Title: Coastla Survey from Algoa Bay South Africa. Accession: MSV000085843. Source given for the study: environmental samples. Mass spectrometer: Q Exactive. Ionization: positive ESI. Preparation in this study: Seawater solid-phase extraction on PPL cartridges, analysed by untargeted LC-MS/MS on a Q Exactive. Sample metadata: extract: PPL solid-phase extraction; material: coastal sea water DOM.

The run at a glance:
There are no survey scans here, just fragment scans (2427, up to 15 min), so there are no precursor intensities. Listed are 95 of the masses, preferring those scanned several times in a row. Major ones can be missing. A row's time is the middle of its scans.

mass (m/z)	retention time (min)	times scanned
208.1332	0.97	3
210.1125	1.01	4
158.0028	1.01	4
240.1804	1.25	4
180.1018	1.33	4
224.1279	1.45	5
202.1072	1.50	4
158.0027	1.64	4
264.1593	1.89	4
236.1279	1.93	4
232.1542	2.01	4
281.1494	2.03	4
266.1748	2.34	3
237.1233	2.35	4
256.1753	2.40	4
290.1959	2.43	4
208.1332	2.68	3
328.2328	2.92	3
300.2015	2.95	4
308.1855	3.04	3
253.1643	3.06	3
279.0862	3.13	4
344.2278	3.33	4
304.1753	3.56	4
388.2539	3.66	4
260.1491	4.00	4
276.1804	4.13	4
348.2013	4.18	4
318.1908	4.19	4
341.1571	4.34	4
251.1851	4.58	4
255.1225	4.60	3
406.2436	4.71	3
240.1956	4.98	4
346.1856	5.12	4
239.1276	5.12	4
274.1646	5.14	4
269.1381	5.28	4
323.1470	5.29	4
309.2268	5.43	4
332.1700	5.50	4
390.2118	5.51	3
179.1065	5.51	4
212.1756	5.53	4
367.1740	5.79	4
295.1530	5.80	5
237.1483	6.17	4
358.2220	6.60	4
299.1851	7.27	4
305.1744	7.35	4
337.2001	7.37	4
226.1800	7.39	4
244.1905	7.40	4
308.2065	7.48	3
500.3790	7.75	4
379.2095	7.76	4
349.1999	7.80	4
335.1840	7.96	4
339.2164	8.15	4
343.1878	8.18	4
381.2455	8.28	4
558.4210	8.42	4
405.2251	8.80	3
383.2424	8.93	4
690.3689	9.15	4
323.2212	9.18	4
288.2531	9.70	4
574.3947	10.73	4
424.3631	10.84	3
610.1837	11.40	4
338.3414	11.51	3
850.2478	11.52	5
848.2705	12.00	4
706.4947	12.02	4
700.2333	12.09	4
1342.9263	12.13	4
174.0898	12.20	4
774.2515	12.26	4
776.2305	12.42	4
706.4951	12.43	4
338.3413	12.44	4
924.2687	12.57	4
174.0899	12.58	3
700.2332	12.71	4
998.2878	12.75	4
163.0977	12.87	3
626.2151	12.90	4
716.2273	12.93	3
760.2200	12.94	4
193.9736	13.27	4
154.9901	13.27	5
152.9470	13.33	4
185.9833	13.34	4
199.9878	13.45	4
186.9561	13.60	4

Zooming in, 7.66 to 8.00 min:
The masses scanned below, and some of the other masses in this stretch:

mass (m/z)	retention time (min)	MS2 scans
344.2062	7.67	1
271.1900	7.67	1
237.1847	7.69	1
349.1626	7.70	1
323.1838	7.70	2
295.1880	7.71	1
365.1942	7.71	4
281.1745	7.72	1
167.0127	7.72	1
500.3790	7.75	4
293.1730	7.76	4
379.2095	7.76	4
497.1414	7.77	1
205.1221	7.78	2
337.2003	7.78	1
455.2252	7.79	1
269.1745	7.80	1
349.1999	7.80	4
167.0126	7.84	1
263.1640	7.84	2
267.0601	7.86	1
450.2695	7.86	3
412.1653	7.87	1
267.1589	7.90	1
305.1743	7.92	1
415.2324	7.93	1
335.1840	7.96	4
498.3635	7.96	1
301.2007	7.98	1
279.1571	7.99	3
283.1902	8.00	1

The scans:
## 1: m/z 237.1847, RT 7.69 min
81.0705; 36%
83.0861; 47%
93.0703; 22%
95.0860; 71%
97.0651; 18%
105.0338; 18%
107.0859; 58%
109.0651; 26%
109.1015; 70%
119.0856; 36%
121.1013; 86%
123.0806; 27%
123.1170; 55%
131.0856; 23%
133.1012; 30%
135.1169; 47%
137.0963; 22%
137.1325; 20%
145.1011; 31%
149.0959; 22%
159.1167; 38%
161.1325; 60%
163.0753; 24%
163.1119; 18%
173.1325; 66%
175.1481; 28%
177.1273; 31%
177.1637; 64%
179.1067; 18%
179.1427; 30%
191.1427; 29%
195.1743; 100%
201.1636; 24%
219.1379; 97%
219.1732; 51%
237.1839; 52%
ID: Mass differences fit 2 H2O to 201.1636, C2H2O to 195.1743, C2H6O to 191.1427, C2H4O2 to 177.1637. By mass alone: 163.1119 C11H15O+, 161.1325 C12H17+, 137.1325 C10H17+, 137.0963 C9H13O+, 135.1169 C10H15+, 133.1012 C10H13+, 123.1170 C9H15+, 119.0856 C9H11+, 109.1015 C8H13+, 109.0651 C7H9O+, 107.0859 C8H11+, 97.0651 C6H9O+, 95.0860 C7H11+, 93.0703 C7H9+, 83.0861 C6H11+, 81.0705 C6H9+.

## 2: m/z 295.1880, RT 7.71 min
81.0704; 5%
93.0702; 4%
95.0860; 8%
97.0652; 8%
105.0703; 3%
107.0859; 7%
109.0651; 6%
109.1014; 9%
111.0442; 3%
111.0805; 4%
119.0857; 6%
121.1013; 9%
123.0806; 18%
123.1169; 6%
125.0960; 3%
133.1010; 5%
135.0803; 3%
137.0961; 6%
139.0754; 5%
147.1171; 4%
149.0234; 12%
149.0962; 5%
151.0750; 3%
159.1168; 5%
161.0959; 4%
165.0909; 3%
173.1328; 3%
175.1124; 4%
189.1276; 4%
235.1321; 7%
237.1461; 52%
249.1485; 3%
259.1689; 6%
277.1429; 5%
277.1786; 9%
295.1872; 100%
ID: Mass differences fit H2O to 277.1786, 2 H2O to 259.1689. By mass alone: 125.0960 C8H13O+, 123.1169 C9H15+, 111.0805 C7H11O+, 109.1014 C8H13+, 97.0652 C6H9O+, 95.0860 C7H11+, 93.0702 C7H9+, 81.0704 C6H9+. Candidate ion formulas, none certain: C15H28NaO4+, score 0.18.

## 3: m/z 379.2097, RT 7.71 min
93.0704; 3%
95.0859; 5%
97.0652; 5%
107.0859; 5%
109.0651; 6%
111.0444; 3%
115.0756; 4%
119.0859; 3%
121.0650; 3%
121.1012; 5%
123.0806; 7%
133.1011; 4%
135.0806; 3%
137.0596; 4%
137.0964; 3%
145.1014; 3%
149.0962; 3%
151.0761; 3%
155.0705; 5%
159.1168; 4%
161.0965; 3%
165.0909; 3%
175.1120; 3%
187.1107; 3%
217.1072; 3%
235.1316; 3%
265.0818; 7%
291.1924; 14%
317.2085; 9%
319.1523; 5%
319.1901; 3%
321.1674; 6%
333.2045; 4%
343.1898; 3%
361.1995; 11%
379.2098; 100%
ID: Mass differences fit H2O to 361.1995, 2 H2O to 343.1898, CH2O2 to 333.2045, C2H4O2 to 319.1901. By mass alone: 159.1168 C12H15+, 155.0705 C8H11O3+, 151.0761 C9H11O2+, 149.0962 C10H13O+, 145.1014 C11H13+, 137.0964 C9H13O+, 135.0806 C9H11O+, 133.1011 C10H13+, 121.0650 C8H9O+, 119.0859 C9H11+, 115.0756 C6H11O2+, 111.0444 C6H7O2+, 109.0651 C7H9O+, 107.0859 C8H11+, 97.0652 C6H9O+, 95.0859 C7H11+, 93.0704 C7H9+.

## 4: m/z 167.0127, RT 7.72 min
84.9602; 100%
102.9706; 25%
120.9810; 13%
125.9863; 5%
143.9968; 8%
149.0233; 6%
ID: Reads as inorganic or metal-containing ion. Confidence 0.80.

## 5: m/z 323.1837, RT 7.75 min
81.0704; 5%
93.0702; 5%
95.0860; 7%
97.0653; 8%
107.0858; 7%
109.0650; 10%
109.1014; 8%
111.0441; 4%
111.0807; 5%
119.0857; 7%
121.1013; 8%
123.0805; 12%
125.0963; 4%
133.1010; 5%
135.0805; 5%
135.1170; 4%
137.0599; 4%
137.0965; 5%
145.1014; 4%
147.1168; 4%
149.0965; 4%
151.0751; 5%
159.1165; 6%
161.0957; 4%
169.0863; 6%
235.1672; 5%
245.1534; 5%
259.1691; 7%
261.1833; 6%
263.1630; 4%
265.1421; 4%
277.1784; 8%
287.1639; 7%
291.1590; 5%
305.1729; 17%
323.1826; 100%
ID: Mass differences fit H2O to 305.1729, 2 H2O to 287.1639, CH2O2 to 277.1784, CH2O2 + H2O to 259.1691. By mass alone: 169.0863 C9H13O3+, 147.1168 C11H15+, 145.1014 C11H13+, 137.0965 C9H13O+, 135.1170 C10H15+, 135.0805 C9H11O+, 133.1010 C10H13+, 125.0963 C8H13O+, 119.0857 C9H11+, 111.0807 C7H11O+, 111.0441 C6H7O2+, 109.1014 C8H13+, 109.0650 C7H9O+, 107.0858 C8H11+, 97.0653 C6H9O+, 95.0860 C7H11+, 93.0702 C7H9+, 81.0704 C6H9+.

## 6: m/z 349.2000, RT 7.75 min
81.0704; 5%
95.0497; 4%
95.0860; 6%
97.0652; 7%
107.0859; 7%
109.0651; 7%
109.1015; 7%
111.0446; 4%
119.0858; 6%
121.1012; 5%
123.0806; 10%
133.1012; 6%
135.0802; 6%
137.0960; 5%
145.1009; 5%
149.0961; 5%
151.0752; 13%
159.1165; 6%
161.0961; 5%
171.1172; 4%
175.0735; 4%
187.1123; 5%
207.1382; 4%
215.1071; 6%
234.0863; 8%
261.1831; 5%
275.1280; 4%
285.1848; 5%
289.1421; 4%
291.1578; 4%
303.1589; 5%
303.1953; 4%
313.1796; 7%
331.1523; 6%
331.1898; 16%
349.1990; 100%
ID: Mass differences fit H2O to 331.1898, 2 H2O to 313.1796, C2H6O to 303.1589, CH2O2 + H2O to 285.1848. By mass alone: 171.1172 C13H15+, 161.0961 C11H13O+, 149.0961 C10H13O+, 137.0960 C9H13O+, 133.1012 C10H13+, 119.0858 C9H11+, 111.0446 C6H7O2+, 109.1015 C8H13+, 109.0651 C7H9O+, 107.0859 C8H11+, 97.0652 C6H9O+, 95.0860 C7H11+, 95.0497 C6H7O+, 81.0704 C6H9+.

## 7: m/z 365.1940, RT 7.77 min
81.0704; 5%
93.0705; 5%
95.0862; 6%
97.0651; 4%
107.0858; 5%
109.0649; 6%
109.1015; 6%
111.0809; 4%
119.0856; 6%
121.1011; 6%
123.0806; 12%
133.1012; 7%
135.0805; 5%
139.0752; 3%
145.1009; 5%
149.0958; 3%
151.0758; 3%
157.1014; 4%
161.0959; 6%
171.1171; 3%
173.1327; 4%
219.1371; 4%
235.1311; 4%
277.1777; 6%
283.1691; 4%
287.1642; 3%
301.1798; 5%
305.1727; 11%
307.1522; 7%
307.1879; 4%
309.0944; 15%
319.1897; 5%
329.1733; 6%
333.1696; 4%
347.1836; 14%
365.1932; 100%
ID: Tentative composition C18H30NaO6+. Confidence 0.72.
Peak formulas, by exact mass:
365.1932 precursor
347.1836 C18H28NaO5+ loss of H2O
319.1897 C17H28NaO4+ loss of CH2O2
307.1879 C16H28NaO4+ loss of C2H2O2
307.1522 C15H24NaO5+ loss of C3H6O
305.1727 C16H26NaO4+ loss of C2H4O2
287.1642 C18H23O3+
277.1777 C15H26NaO3+ loss of C3H4O3
235.1311 C12H20NaO3+
173.1327 C13H17+
171.1171 C13H15+
161.0959 C11H13O+
157.1014 C12H13+
151.0758 C9H11O2+
149.0958 C10H13O+
145.1009 C11H13+
139.0752 C8H11O2+
135.0805 C9H11O+
133.1012 C10H13+
119.0856 C9H11+
111.0809 C7H11O+
109.1015 C8H13+
109.0649 C7H9O+
107.0858 C8H11+
97.0651 C6H9O+
95.0862 C7H11+
93.0705 C7H9+
81.0704 C6H9+

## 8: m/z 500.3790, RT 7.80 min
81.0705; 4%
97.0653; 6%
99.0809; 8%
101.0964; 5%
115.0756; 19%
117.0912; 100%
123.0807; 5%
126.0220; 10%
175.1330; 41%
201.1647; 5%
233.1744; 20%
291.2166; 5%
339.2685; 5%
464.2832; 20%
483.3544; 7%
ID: Likely PPG (8), CC(O)COC(C)COC(C)COC(C)COC(C)COC(C)COC(C)COC(C)CO or a close isomer (C24H50O9, [M+NH4]+). Confidence 0.82. Class: Organooxygen compounds.
Chance of each structure for C24H50O9 [M+NH4]+:
PPG (8), CC(O)COC(C)COC(C)COC(C)COC(C)COC(C)COC(C)COC(C)CO, p=0.21
not listed, p=0.79
Peak formulas, by exact mass:
483.3544 C24H51O9+ loss of NH3
233.1744 C12H25O4+
201.1647 C15H21+
175.1330 C9H19O3+
117.0912 C6H13O2+
115.0756 C6H11O2+
101.0964 C6H13O+
99.0809 C6H11O+
97.0653 C6H9O+
81.0705 C6H9+

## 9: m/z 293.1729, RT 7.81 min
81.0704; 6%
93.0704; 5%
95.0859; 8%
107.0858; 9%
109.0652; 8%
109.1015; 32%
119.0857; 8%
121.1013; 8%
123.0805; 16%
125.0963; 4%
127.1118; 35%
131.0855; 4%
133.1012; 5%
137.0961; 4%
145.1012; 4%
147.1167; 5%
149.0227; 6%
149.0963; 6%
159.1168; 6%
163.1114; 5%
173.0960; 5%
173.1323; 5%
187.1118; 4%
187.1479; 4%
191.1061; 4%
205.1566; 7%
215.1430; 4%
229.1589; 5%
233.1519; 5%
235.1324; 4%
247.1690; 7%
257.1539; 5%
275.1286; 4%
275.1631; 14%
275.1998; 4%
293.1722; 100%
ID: Tentative composition C15H26NaO4+. Another ion of the same compound would help confirm this. Confidence 0.89.
Peak formulas, by exact mass:
293.1722 precursor
275.1631 C15H24NaO3+ loss of H2O
233.1519 C13H22NaO2+ loss of C2H4O2
215.1430 C15H19O+
205.1566 C12H22NaO+ loss of C3H4O3
191.1061 C12H15O2+
187.1479 C14H19+
187.1118 C13H15O+
173.1323 C13H17+
173.0960 C12H13O+
163.1114 C11H15O+
159.1168 C12H15+
149.0963 C10H13O+
147.1167 C11H15+
145.1012 C11H13+
137.0961 C9H13O+
133.1012 C10H13+
131.0855 C10H11+
127.1118 C8H15O+
125.0963 C8H13O+
119.0857 C9H11+
109.1015 C8H13+
109.0652 C7H9O+
107.0858 C8H11+
95.0859 C7H11+
93.0704 C7H9+
81.0704 C6H9+

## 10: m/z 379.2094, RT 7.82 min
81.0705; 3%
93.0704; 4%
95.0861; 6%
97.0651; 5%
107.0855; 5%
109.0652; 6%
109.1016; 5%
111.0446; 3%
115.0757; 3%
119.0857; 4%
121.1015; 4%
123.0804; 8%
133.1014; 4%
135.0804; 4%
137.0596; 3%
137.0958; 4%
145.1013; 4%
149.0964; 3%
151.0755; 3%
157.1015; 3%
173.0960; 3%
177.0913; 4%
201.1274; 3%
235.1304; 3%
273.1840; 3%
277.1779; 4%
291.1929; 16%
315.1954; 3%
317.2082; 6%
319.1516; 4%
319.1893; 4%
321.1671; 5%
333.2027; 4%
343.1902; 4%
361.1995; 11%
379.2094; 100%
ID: Tentative composition C19H32NaO6+. Confidence 0.58.
Peak formulas, by exact mass:
379.2094 precursor
361.1995 C19H30NaO5+ loss of H2O
321.1671 C16H26NaO5+ loss of C3H6O
319.1893 C17H28NaO4+ loss of C2H4O2
319.1516 C16H24NaO5+ loss of C3H8O
291.1929 C16H28NaO3+ loss of C3H4O3
277.1779 C15H26NaO3+
273.1840 C16H26NaO2+
235.1304 C12H20NaO3+
201.1274 C14H17O+
177.0913 C11H13O2+
173.0960 C12H13O+
157.1015 C12H13+
151.0755 C9H11O2+
149.0964 C10H13O+
145.1013 C11H13+
137.0958 C9H13O+
137.0596 C8H9O2+
135.0804 C9H11O+
133.1014 C10H13+
119.0857 C9H11+
115.0757 C6H11O2+
111.0446 C6H7O2+
109.1016 C8H13+
109.0652 C7H9O+
107.0855 C8H11+
97.0651 C6H9O+
95.0861 C7H11+
93.0704 C7H9+
81.0705 C6H9+

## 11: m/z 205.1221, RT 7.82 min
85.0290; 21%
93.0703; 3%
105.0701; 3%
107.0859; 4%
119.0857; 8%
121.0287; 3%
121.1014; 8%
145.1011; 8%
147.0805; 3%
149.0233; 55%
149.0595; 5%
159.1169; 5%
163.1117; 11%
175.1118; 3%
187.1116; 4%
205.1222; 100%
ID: Composition C13H17O2+; not identified further. Confidence 0.99.
Peak formulas, by exact mass:
205.1222 precursor
187.1116 C13H15O+ loss of H2O
175.1118 C12H15O+ loss of CH2O
163.1117 C11H15O+ loss of C2H2O
159.1169 C12H15+ loss of CH2O2
149.0595 C9H9O2+ loss of C4H8
147.0805 C10H11O+ loss of C3H6O
145.1011 C11H13+ loss of C2H4O2
121.0287 C7H5O2+ loss of C6H12
119.0857 C9H11+ loss of C4H6O2
107.0859 C8H11+ loss of C5H6O2
105.0701 C8H9+
93.0703 C7H9+
85.0290 C4H5O2+

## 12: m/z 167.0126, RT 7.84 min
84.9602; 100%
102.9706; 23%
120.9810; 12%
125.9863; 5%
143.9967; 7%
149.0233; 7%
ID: Reads as inorganic or metal-containing ion. Confidence 0.80.

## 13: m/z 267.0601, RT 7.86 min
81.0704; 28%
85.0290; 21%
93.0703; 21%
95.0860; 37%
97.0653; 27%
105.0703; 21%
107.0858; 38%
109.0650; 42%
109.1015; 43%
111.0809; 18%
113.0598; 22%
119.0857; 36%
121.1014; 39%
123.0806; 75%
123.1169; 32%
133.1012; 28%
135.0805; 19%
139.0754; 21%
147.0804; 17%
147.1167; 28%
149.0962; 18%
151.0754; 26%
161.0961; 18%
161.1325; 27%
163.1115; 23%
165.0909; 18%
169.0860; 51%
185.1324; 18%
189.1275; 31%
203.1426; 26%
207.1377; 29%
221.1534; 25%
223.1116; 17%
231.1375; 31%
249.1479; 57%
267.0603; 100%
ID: By mass alone: 113.0598 C6H9O2+, 109.0650 C7H9O+, 97.0653 C6H9O+, 85.0290 C4H5O2+, 81.0704 C6H9+.

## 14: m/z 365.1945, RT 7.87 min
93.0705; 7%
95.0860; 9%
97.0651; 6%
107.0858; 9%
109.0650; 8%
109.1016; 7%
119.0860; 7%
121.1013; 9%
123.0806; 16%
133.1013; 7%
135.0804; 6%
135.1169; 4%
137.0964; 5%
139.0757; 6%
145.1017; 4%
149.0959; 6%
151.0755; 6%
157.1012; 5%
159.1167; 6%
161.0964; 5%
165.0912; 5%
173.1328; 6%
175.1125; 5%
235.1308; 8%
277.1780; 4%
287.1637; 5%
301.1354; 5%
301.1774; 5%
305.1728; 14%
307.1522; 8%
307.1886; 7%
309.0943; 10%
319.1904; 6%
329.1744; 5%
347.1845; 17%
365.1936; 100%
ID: Tentative composition C18H30NaO6+. Confidence 0.72.
Peak formulas, by exact mass:
365.1936 precursor
347.1845 C18H28NaO5+ loss of H2O
307.1886 C16H28NaO4+ loss of C2H2O2
307.1522 C15H24NaO5+ loss of C3H6O
305.1728 C16H26NaO4+ loss of C2H4O2
301.1774 C17H26NaO3+ loss of CH2O2 + H2O
277.1780 C15H26NaO3+ loss of C3H4O3
235.1308 C12H20NaO3+
175.1125 C12H15O+
173.1328 C13H17+
165.0912 C10H13O2+
161.0964 C11H13O+
159.1167 C12H15+
157.1012 C12H13+
151.0755 C9H11O2+
149.0959 C10H13O+
145.1017 C11H13+
139.0757 C8H11O2+
137.0964 C9H13O+
135.1169 C10H15+
135.0804 C9H11O+
133.1013 C10H13+
119.0860 C9H11+
109.1016 C8H13+
109.0650 C7H9O+
107.0858 C8H11+
97.0651 C6H9O+
95.0860 C7H11+
93.0705 C7H9+

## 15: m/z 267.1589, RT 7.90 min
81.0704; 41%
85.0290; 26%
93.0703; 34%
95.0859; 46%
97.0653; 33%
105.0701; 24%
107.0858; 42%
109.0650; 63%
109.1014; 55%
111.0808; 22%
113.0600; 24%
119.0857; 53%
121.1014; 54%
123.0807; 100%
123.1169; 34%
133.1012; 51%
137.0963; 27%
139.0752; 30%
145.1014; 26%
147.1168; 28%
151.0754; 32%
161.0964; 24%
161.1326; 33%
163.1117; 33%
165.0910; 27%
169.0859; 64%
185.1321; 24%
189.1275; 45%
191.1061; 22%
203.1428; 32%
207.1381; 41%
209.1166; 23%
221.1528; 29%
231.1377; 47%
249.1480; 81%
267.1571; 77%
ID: Mass differences fit H2O to 249.1480, 2 H2O to 231.1377, C2H4O2 to 207.1381, CH2O2 + H2O to 203.1428. By mass alone: 163.1117 C11H15O+, 161.1326 C12H17+, 147.1168 C11H15+, 145.1014 C11H13+, 137.0963 C9H13O+, 133.1012 C10H13+, 123.1169 C9H15+, 119.0857 C9H11+, 113.0600 C6H9O2+, 111.0808 C7H11O+, 109.1014 C8H13+, 109.0650 C7H9O+, 107.0858 C8H11+, 105.0701 C8H9+, 97.0653 C6H9O+, 95.0859 C7H11+, 93.0703 C7H9+, 85.0290 C4H5O2+, 81.0704 C6H9+.

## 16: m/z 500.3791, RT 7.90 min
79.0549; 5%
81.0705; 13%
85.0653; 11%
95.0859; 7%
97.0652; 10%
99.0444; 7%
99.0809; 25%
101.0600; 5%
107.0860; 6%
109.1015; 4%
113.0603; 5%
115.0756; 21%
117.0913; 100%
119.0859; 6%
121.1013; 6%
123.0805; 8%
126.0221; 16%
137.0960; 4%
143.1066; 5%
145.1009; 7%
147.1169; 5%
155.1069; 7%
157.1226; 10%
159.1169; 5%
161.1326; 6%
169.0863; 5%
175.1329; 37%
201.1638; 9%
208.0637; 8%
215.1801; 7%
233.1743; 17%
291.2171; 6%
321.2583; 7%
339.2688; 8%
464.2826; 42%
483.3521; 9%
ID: Likely PPG (8), CC(O)COC(C)COC(C)COC(C)COC(C)COC(C)COC(C)COC(C)CO or a close isomer (C24H50O9, [M+NH4]+). Confidence 0.80. Class: Organooxygen compounds.
Chance of each structure for C24H50O9 [M+NH4]+:
PPG (8), CC(O)COC(C)COC(C)COC(C)COC(C)COC(C)COC(C)COC(C)CO, p=0.20
not listed, p=0.80
Peak formulas, by exact mass:
233.1743 C12H25O4+
215.1801 C16H23+
201.1638 C15H21+
175.1329 C9H19O3+
169.0863 C9H13O3+
161.1326 C12H17+
159.1169 C12H15+
157.1226 C9H17O2+
155.1069 C9H15O2+
147.1169 C11H15+
145.1009 C11H13+
143.1066 C8H15O2+
137.0960 C9H13O+
119.0859 C9H11+
117.0913 C6H13O2+
115.0756 C6H11O2+
113.0603 C6H9O2+
109.1015 C8H13+
107.0860 C8H11+
101.0600 C5H9O2+
99.0809 C6H11O+
99.0444 C5H7O2+
97.0652 C6H9O+
95.0859 C7H11+
85.0653 C5H9O+
81.0705 C6H9+
79.0549 C6H7+

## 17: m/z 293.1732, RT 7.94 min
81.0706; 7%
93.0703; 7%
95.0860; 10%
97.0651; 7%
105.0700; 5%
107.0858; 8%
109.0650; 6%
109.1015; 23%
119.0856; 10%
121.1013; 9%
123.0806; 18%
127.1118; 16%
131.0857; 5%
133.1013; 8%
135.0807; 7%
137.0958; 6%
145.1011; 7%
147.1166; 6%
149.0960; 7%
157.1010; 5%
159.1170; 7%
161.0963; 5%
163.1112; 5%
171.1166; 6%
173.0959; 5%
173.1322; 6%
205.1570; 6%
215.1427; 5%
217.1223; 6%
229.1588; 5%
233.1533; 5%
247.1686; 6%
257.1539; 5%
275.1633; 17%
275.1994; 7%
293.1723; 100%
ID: Tentative composition C15H26NaO4+. Another ion of the same compound would help confirm this. Confidence 0.85.
Peak formulas, by exact mass:
293.1723 precursor
275.1633 C15H24NaO3+ loss of H2O
233.1533 C15H21O2+
215.1427 C15H19O+
205.1570 C12H22NaO+ loss of C3H4O3
173.1322 C13H17+
173.0959 C12H13O+
171.1166 C13H15+
163.1112 C11H15O+
161.0963 C11H13O+
159.1170 C12H15+
157.1010 C12H13+
149.0960 C10H13O+
147.1166 C11H15+
145.1011 C11H13+
137.0958 C9H13O+
135.0807 C9H11O+
133.1013 C10H13+
131.0857 C10H11+
127.1118 C8H15O+
119.0856 C9H11+
109.1015 C8H13+
109.0650 C7H9O+
107.0858 C8H11+
105.0700 C8H9+
97.0651 C6H9O+
95.0860 C7H11+
93.0703 C7H9+
81.0706 C6H9+

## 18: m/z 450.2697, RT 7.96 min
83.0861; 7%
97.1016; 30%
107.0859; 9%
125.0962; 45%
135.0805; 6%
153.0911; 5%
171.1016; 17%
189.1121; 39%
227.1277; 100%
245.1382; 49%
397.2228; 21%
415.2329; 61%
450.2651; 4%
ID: Tentative composition C21H40NO9+.
Peak formulas, by exact mass:
415.2329 C21H35O8+ loss of H2O + NH3
397.2228 C21H33O7+ loss of 2 H2O + NH3
245.1382 C12H21O5+
227.1277 C12H19O4+
189.1121 C9H17O4+
171.1016 C9H15O3+
153.0911 C9H13O2+
135.0805 C9H11O+
125.0962 C8H13O+
107.0859 C8H11+
97.1016 C7H13+
83.0861 C6H11+

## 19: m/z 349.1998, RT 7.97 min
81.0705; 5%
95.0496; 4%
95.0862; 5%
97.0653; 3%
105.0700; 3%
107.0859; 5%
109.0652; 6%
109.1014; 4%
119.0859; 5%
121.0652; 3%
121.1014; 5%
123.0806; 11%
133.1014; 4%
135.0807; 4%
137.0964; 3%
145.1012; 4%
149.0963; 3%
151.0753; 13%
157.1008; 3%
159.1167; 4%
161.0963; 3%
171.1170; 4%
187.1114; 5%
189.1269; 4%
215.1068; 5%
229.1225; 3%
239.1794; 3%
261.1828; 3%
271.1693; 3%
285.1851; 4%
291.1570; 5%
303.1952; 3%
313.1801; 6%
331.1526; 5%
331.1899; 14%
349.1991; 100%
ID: Mass differences fit H2O to 331.1899, 2 H2O to 313.1801, CH2O2 to 303.1952, CH2O2 + H2O to 285.1851. By mass alone: 171.1170 C13H15+, 149.0963 C10H13O+, 145.1012 C11H13+, 137.0964 C9H13O+, 135.0807 C9H11O+, 133.1014 C10H13+, 121.0652 C8H9O+, 119.0859 C9H11+, 109.1014 C8H13+, 109.0652 C7H9O+, 107.0859 C8H11+, 105.0700 C8H9+, 97.0653 C6H9O+, 95.0862 C7H11+, 95.0496 C6H7O+, 81.0705 C6H9+.

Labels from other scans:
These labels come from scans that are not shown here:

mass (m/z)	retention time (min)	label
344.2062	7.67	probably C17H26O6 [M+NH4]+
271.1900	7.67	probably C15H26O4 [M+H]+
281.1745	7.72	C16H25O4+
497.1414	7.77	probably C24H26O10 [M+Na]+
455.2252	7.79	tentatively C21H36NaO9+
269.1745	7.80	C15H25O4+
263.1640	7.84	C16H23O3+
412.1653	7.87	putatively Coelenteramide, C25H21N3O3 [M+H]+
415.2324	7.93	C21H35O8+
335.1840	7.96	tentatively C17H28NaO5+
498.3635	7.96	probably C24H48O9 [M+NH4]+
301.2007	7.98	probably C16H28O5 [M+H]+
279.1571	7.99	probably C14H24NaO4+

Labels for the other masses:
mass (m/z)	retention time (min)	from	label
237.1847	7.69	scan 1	unlabelled
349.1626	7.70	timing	probably [M+Na]+ of the molecule that gives 344.2062 (C17H26O6)
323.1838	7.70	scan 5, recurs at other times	unlabelled (perhaps background, or a peak's tail)
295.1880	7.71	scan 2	unlabelled
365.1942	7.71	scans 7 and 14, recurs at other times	tentatively C18H30NaO6+ (perhaps background, or a peak's tail)
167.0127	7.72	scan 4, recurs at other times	probably an inorganic or metal-containing ion (perhaps background, or a peak's tail)
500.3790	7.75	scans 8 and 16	likely PPG (8) or an isomer, C24H50O9 [M+NH4]+, usually a lab contaminant
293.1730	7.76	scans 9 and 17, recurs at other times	tentatively C15H26NaO4+ (perhaps background, or a peak's tail)
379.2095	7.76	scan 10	tentatively C19H32NaO6+
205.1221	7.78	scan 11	C13H17O2+
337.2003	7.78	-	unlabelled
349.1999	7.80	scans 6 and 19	unlabelled
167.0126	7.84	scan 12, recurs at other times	probably an inorganic or metal-containing ion (perhaps background, or a peak's tail)
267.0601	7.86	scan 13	unlabelled
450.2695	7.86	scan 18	tentatively C21H40NO9+
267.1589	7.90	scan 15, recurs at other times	unlabelled (perhaps background, or a peak's tail)
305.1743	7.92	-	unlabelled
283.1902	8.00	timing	probably [M+H-H2O]+ of the molecule that gives 301.2007 (C16H28O5)

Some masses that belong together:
- At 7.67 min, 2 masses probably come from one molecule, C17H26O6: 344.2062 [M+NH4]+ and 349.1626 [M+Na]+.
- At 7.98 min, 2 masses probably come from one molecule, C16H28O5: 301.2007 [M+H]+ and 283.1902 [M+H-H2O]+.